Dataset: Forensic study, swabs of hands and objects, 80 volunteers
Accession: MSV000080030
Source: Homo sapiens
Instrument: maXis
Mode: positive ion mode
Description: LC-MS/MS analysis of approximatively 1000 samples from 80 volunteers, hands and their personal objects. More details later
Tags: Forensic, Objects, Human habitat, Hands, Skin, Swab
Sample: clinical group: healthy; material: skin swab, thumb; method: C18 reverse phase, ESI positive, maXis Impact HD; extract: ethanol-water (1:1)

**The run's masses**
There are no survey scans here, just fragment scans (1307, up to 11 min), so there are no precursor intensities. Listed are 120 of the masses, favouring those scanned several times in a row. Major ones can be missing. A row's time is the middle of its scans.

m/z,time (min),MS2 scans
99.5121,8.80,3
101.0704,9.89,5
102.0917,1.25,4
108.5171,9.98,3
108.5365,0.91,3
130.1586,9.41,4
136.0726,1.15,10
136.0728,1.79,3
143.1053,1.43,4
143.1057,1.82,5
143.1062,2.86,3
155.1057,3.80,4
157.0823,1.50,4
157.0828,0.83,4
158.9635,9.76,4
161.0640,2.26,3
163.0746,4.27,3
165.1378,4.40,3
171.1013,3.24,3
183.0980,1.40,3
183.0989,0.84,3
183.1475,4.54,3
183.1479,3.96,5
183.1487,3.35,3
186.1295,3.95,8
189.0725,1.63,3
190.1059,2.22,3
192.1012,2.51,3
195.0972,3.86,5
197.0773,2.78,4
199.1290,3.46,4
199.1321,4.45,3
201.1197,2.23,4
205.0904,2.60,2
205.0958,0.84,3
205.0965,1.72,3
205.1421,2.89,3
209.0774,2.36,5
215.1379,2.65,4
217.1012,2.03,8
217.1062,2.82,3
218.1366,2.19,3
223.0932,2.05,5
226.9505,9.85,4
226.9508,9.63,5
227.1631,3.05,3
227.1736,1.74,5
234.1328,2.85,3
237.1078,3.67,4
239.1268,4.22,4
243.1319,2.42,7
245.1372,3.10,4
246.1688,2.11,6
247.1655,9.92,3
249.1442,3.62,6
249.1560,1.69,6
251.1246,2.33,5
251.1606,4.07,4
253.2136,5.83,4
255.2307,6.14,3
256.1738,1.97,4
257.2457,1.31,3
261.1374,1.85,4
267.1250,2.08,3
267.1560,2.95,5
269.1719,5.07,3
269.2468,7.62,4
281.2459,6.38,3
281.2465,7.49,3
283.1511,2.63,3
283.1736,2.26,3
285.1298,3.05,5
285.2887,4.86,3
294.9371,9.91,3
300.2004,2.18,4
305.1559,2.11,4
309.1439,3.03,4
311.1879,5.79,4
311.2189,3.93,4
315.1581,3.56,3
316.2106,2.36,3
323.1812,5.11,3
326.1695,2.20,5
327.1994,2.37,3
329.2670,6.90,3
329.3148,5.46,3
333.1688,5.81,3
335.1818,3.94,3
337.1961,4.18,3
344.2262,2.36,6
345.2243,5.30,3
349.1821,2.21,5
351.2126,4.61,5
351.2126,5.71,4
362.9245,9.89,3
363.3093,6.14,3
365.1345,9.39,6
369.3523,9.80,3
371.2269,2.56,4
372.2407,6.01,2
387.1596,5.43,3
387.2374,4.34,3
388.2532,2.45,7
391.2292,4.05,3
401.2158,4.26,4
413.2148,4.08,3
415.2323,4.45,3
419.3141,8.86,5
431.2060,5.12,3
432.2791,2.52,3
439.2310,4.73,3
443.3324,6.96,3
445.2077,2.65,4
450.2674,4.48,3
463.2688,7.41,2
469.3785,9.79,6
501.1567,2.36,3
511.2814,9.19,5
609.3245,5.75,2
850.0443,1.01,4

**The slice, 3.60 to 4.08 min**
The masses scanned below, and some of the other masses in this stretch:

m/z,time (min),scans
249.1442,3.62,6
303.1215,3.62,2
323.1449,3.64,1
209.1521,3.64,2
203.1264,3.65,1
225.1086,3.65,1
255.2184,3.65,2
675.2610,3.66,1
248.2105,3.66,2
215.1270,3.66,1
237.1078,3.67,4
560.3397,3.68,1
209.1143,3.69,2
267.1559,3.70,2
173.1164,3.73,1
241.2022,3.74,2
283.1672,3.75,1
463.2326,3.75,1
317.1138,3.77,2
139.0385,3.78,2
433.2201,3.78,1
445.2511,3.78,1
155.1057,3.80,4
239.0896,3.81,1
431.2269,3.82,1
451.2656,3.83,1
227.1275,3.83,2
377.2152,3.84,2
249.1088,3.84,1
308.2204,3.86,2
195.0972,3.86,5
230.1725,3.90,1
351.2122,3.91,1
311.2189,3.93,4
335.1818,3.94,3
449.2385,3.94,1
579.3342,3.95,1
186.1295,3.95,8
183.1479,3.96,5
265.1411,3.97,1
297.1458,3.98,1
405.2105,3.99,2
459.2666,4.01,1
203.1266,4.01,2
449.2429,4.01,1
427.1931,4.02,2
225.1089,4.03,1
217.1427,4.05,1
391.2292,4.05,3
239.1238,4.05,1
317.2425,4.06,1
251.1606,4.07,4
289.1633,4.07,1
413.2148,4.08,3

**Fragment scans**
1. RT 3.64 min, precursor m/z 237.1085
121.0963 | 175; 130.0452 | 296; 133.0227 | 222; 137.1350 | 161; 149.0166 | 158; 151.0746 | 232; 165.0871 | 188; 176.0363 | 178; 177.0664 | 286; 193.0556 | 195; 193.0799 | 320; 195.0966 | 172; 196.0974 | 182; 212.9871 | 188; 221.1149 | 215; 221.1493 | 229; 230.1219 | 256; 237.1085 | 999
Composition C11H18NaO4+; not identified further. Another ion of the same compound would help confirm this. Much of the strong signal is not assigned to this ion.

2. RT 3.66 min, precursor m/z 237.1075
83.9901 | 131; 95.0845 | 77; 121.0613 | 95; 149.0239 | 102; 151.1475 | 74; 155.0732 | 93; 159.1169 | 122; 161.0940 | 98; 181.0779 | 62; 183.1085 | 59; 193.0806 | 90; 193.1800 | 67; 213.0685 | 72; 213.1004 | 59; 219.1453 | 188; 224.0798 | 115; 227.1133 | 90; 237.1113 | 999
By mass alone: 159.1169 C12H15+. No formula scored well. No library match.

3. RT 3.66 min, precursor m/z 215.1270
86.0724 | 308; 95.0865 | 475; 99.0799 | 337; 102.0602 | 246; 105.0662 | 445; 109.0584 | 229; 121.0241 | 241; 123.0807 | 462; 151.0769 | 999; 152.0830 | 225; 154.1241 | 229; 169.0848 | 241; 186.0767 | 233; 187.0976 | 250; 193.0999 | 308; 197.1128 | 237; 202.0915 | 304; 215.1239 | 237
Tentative composition C11H19O4+. Much of the strong signal is not assigned to this ion.

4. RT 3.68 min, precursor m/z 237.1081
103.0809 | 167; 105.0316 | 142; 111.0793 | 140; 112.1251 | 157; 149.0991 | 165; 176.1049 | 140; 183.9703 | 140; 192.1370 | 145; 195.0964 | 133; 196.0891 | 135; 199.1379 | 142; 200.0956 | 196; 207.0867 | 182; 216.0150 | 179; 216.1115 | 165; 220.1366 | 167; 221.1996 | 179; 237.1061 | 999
Mass differences fit C2H2O to 195.0964. No formula scored well. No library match.

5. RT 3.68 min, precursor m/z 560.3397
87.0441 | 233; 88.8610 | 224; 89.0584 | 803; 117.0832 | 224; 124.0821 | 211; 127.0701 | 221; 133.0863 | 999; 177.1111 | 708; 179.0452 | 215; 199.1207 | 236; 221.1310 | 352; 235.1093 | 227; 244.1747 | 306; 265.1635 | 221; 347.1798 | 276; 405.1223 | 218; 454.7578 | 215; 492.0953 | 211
By mass alone: 133.0863 C6H13O3+, 89.0584 C4H9O2+, 87.0441 C4H7O2+. No formula scored well. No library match.

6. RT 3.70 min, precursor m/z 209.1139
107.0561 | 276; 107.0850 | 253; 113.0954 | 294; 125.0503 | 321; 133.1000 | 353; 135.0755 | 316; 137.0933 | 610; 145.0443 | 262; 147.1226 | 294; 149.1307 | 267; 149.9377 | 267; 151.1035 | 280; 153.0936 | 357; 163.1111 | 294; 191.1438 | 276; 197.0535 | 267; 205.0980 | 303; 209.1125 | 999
Tentative composition C10H18NaO3+. This spectrum alone may not be enough to confirm it. Much of the strong signal is not assigned to this ion.

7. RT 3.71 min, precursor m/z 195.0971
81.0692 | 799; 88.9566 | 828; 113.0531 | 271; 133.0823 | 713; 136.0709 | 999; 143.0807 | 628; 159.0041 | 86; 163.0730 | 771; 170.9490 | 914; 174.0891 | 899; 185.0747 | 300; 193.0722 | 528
By mass alone: 143.0807 C6H11N2O2+, 81.0692 C6H9+. No formula scored well. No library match.

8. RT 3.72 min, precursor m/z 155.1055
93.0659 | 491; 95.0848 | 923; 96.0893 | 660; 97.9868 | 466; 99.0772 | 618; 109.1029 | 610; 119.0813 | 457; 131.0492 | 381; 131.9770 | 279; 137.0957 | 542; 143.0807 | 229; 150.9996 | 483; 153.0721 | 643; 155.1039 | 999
Mass differences fit H2O to 137.0957, C2H4O2 to 95.0848. By mass alone: 95.0848 C7H11+. No formula scored well. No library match.

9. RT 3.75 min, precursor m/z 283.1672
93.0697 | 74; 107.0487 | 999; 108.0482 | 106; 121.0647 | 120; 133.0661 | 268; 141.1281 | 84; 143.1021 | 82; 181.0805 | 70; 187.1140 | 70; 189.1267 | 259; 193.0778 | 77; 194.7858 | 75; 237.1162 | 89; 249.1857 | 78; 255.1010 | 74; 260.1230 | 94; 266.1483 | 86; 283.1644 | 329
Tentative composition C19H23O2+. (p = 0.81).
Peak formulas, by exact mass: 93.0697 = C7H9+; 107.0487 = C7H7O+; 121.0647 = C8H9O+; 141.1281 = C9H17O+; 189.1267 = C13H17O+

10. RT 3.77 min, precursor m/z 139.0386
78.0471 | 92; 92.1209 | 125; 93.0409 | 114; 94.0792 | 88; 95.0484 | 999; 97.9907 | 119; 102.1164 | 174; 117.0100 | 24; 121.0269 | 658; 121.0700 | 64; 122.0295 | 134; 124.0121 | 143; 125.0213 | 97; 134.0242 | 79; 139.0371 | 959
C7H7O3+; most likely C7H6O3 as [M+H]+. No structure assigned. A better scan would help confirm this. (p = 0.90).
Chance of each structure for C7H6O3 [M+H]+: 3-hydroxybenzoic acid, O=C(O)c1cccc(O)c1: 29%; 4-Hydroxybenzoic acid, O=C(O)c1ccc(O)cc1: 17%; something else: 54%
Peak formulas, by exact mass: 95.0484 = C6H7O+; 121.0269 = C7H5O2+; 139.0371 = precursor

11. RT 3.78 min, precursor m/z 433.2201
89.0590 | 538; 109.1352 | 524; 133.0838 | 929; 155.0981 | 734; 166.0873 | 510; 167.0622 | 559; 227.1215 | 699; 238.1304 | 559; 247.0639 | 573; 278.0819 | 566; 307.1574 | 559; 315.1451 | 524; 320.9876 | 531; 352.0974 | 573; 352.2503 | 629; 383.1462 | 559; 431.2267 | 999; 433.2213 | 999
Composition C24H33O7+; not identified further. A better scan would help confirm this. Much of the strong signal is not assigned to this ion.

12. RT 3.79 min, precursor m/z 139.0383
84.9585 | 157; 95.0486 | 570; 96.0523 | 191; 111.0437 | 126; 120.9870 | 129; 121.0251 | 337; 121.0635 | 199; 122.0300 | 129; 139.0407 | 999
Mass differences fit CO to 111.0437, CO2 to 95.0486. No formula scored well. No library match.

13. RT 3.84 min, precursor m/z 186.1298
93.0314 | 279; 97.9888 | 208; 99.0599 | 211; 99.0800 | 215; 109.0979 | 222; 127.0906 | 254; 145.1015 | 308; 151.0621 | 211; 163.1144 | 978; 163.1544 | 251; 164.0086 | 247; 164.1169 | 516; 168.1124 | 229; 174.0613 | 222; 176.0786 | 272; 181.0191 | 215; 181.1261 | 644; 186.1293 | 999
By mass alone: 145.1015 C11H13+. No formula scored well. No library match.

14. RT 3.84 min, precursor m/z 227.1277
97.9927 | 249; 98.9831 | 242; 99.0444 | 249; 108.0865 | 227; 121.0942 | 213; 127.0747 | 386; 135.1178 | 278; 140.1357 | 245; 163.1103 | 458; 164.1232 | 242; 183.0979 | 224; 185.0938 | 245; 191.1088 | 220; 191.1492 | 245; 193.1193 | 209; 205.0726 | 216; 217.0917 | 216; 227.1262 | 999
Composition C12H19O4+; not identified further. Much of the strong signal is not assigned to this ion.

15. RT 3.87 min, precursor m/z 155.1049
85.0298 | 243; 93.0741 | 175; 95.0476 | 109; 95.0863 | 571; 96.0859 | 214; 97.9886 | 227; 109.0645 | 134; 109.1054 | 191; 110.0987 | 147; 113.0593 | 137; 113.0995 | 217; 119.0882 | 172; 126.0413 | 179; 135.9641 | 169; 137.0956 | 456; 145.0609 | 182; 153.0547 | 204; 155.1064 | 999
Composition C9H15O2+; not identified further. A better scan would help confirm this.

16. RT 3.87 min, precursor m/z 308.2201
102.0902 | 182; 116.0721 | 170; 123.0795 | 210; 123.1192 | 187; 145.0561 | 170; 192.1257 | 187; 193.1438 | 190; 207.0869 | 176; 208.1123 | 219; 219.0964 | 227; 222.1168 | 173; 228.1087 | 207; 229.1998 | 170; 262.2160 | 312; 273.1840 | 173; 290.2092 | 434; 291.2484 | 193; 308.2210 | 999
Tentative composition C18H30NO3+. Much of the strong signal is not assigned to this ion.

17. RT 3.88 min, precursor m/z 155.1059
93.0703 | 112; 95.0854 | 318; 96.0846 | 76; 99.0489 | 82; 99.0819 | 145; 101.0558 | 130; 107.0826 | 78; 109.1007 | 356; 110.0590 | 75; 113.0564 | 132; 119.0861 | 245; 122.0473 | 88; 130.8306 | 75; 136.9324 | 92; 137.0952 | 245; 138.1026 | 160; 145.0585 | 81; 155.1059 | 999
Composition C9H15O2+; not identified further.

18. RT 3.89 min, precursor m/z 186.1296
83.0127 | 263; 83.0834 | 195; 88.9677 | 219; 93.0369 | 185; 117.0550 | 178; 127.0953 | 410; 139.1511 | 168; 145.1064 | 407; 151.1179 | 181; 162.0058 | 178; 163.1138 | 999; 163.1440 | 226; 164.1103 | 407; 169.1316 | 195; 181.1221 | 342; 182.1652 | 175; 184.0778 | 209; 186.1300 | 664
No formula scored well. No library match.

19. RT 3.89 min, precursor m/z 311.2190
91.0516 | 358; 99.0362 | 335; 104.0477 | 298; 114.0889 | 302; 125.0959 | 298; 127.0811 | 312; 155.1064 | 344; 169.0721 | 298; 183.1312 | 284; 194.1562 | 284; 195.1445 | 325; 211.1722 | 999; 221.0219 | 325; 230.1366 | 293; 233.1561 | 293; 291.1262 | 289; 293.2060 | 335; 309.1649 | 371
Tentative composition C18H31O4+. A better scan would help confirm this. Much of the strong signal is not assigned to this ion.

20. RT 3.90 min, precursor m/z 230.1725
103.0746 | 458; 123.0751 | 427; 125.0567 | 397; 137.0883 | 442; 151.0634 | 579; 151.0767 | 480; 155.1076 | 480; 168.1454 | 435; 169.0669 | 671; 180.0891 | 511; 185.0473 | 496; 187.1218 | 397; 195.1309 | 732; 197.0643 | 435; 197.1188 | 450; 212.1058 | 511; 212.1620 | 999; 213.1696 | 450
Composition C12H24NO3+; not identified further. A better scan would help confirm this. Much of the strong signal is not assigned to this ion.

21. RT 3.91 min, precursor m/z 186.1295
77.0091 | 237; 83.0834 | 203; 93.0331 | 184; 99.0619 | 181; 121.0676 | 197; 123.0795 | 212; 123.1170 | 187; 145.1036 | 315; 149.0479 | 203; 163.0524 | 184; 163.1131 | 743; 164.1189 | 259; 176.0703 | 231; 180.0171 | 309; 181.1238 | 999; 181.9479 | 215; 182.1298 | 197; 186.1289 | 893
By mass alone: 123.1170 C9H15+. No formula scored well. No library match.

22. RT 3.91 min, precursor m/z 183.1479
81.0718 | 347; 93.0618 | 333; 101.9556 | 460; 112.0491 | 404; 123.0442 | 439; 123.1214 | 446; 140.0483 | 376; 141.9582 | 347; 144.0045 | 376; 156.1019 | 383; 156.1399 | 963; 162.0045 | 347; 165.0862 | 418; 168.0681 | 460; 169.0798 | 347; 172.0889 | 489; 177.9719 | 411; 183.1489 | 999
Tentative composition C10H19N2O+. A better scan would help confirm this. Much of the strong signal is not assigned to this ion.

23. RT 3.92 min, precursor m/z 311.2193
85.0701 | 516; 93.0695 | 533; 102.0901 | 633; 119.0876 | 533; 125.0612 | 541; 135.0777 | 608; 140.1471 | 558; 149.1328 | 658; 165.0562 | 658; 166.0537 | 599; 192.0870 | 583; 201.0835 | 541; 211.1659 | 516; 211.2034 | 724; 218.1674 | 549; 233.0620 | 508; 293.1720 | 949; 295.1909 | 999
Tentative composition C18H31O4+. A better scan would help confirm this. Much of the strong signal is not assigned to this ion.

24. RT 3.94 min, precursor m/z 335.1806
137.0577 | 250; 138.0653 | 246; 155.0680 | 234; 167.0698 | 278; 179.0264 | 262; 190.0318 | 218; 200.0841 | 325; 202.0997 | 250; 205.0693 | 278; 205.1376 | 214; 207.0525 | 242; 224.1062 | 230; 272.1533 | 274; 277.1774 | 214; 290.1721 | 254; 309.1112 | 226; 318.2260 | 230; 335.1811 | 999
Tentative composition C17H28NaO5+. Another ion of the same compound would help confirm this. Much of the strong signal is not assigned to this ion.

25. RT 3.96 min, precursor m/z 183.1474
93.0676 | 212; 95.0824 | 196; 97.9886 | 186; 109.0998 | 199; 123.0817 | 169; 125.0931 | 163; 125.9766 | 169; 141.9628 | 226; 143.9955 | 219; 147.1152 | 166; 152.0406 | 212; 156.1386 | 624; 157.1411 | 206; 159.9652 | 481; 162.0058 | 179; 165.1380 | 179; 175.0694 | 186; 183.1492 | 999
Tentative composition C10H19N2O+. A better scan would help confirm this. Much of the strong signal is not assigned to this ion.

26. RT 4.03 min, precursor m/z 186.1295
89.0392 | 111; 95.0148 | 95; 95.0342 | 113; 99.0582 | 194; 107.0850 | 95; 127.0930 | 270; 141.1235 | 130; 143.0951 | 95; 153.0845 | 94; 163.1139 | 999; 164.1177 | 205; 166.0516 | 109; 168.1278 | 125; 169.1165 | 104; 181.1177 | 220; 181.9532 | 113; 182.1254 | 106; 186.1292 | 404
By mass alone: 89.0392 C7H5+. No formula scored well. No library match.

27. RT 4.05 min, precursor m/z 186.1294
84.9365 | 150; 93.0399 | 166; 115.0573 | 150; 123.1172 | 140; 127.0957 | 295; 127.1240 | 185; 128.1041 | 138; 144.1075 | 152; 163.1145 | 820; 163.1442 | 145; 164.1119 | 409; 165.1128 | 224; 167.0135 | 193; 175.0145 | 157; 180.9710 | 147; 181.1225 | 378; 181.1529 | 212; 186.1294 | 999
No formula scored well. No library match.

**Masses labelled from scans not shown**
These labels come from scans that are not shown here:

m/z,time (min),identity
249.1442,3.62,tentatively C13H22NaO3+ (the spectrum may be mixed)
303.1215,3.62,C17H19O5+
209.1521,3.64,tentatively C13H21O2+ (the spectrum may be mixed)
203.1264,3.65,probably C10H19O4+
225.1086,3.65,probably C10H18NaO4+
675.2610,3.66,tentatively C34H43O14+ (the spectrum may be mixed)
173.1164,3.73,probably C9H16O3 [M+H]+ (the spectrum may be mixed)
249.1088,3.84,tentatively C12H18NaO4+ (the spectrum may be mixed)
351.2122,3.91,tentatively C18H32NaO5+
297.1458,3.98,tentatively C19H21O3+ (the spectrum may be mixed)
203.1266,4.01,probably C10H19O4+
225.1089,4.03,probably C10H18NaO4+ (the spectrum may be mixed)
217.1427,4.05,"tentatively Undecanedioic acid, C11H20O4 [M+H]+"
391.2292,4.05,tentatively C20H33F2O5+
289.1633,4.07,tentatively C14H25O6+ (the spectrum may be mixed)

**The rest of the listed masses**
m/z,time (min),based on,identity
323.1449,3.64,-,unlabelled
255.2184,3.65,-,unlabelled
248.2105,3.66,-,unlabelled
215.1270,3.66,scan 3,tentatively C11H19O4+ (the spectrum may be mixed)
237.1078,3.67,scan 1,probably C11H18NaO4+ (the spectrum may be mixed)
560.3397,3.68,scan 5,unlabelled
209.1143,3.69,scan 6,tentatively C10H18NaO3+ (the spectrum may be mixed)
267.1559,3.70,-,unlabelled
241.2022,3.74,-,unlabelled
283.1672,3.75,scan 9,tentatively C19H23O2+
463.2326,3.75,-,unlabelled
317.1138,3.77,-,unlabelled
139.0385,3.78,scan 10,probably C7H6O3 [M+H]+
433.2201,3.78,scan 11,probably C24H33O7+ (the spectrum may be mixed)
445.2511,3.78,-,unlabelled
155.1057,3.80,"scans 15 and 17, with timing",probably [M+H-H2O]+ of the molecule that gives 173.1164 (C9H16O3)
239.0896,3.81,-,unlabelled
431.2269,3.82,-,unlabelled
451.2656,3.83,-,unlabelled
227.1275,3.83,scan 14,probably C12H19O4+ (the spectrum may be mixed)
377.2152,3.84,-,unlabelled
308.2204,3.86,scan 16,tentatively C18H30NO3+ (the spectrum may be mixed)
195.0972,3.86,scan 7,unlabelled
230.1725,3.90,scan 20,probably C12H24NO3+ (the spectrum may be mixed)
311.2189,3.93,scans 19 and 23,tentatively C18H31O4+ (the spectrum may be mixed)
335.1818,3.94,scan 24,tentatively C17H28NaO5+ (the spectrum may be mixed)
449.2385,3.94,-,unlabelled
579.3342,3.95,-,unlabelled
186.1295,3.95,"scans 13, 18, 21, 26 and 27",unlabelled
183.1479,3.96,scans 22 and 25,tentatively C10H19N2O+ (the spectrum may be mixed)
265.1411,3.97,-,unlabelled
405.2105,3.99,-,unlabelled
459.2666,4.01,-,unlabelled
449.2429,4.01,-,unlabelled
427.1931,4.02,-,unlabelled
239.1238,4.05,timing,probably [M+Na]+ of the molecule that gives 217.1427 (tentatively Undecanedioic acid)
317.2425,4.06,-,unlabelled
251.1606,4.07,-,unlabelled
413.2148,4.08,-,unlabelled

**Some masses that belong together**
- At 3.73 min, 2 masses probably come from one molecule, C9H16O3: 173.1164 [M+H]+ and 155.1057 [M+H-H2O]+.
- At 4.05 min, 2 masses probably come from one molecule, tentatively Undecanedioic acid (C11H20O4): 217.1427 [M+H]+ and 239.1238 [M+Na]+.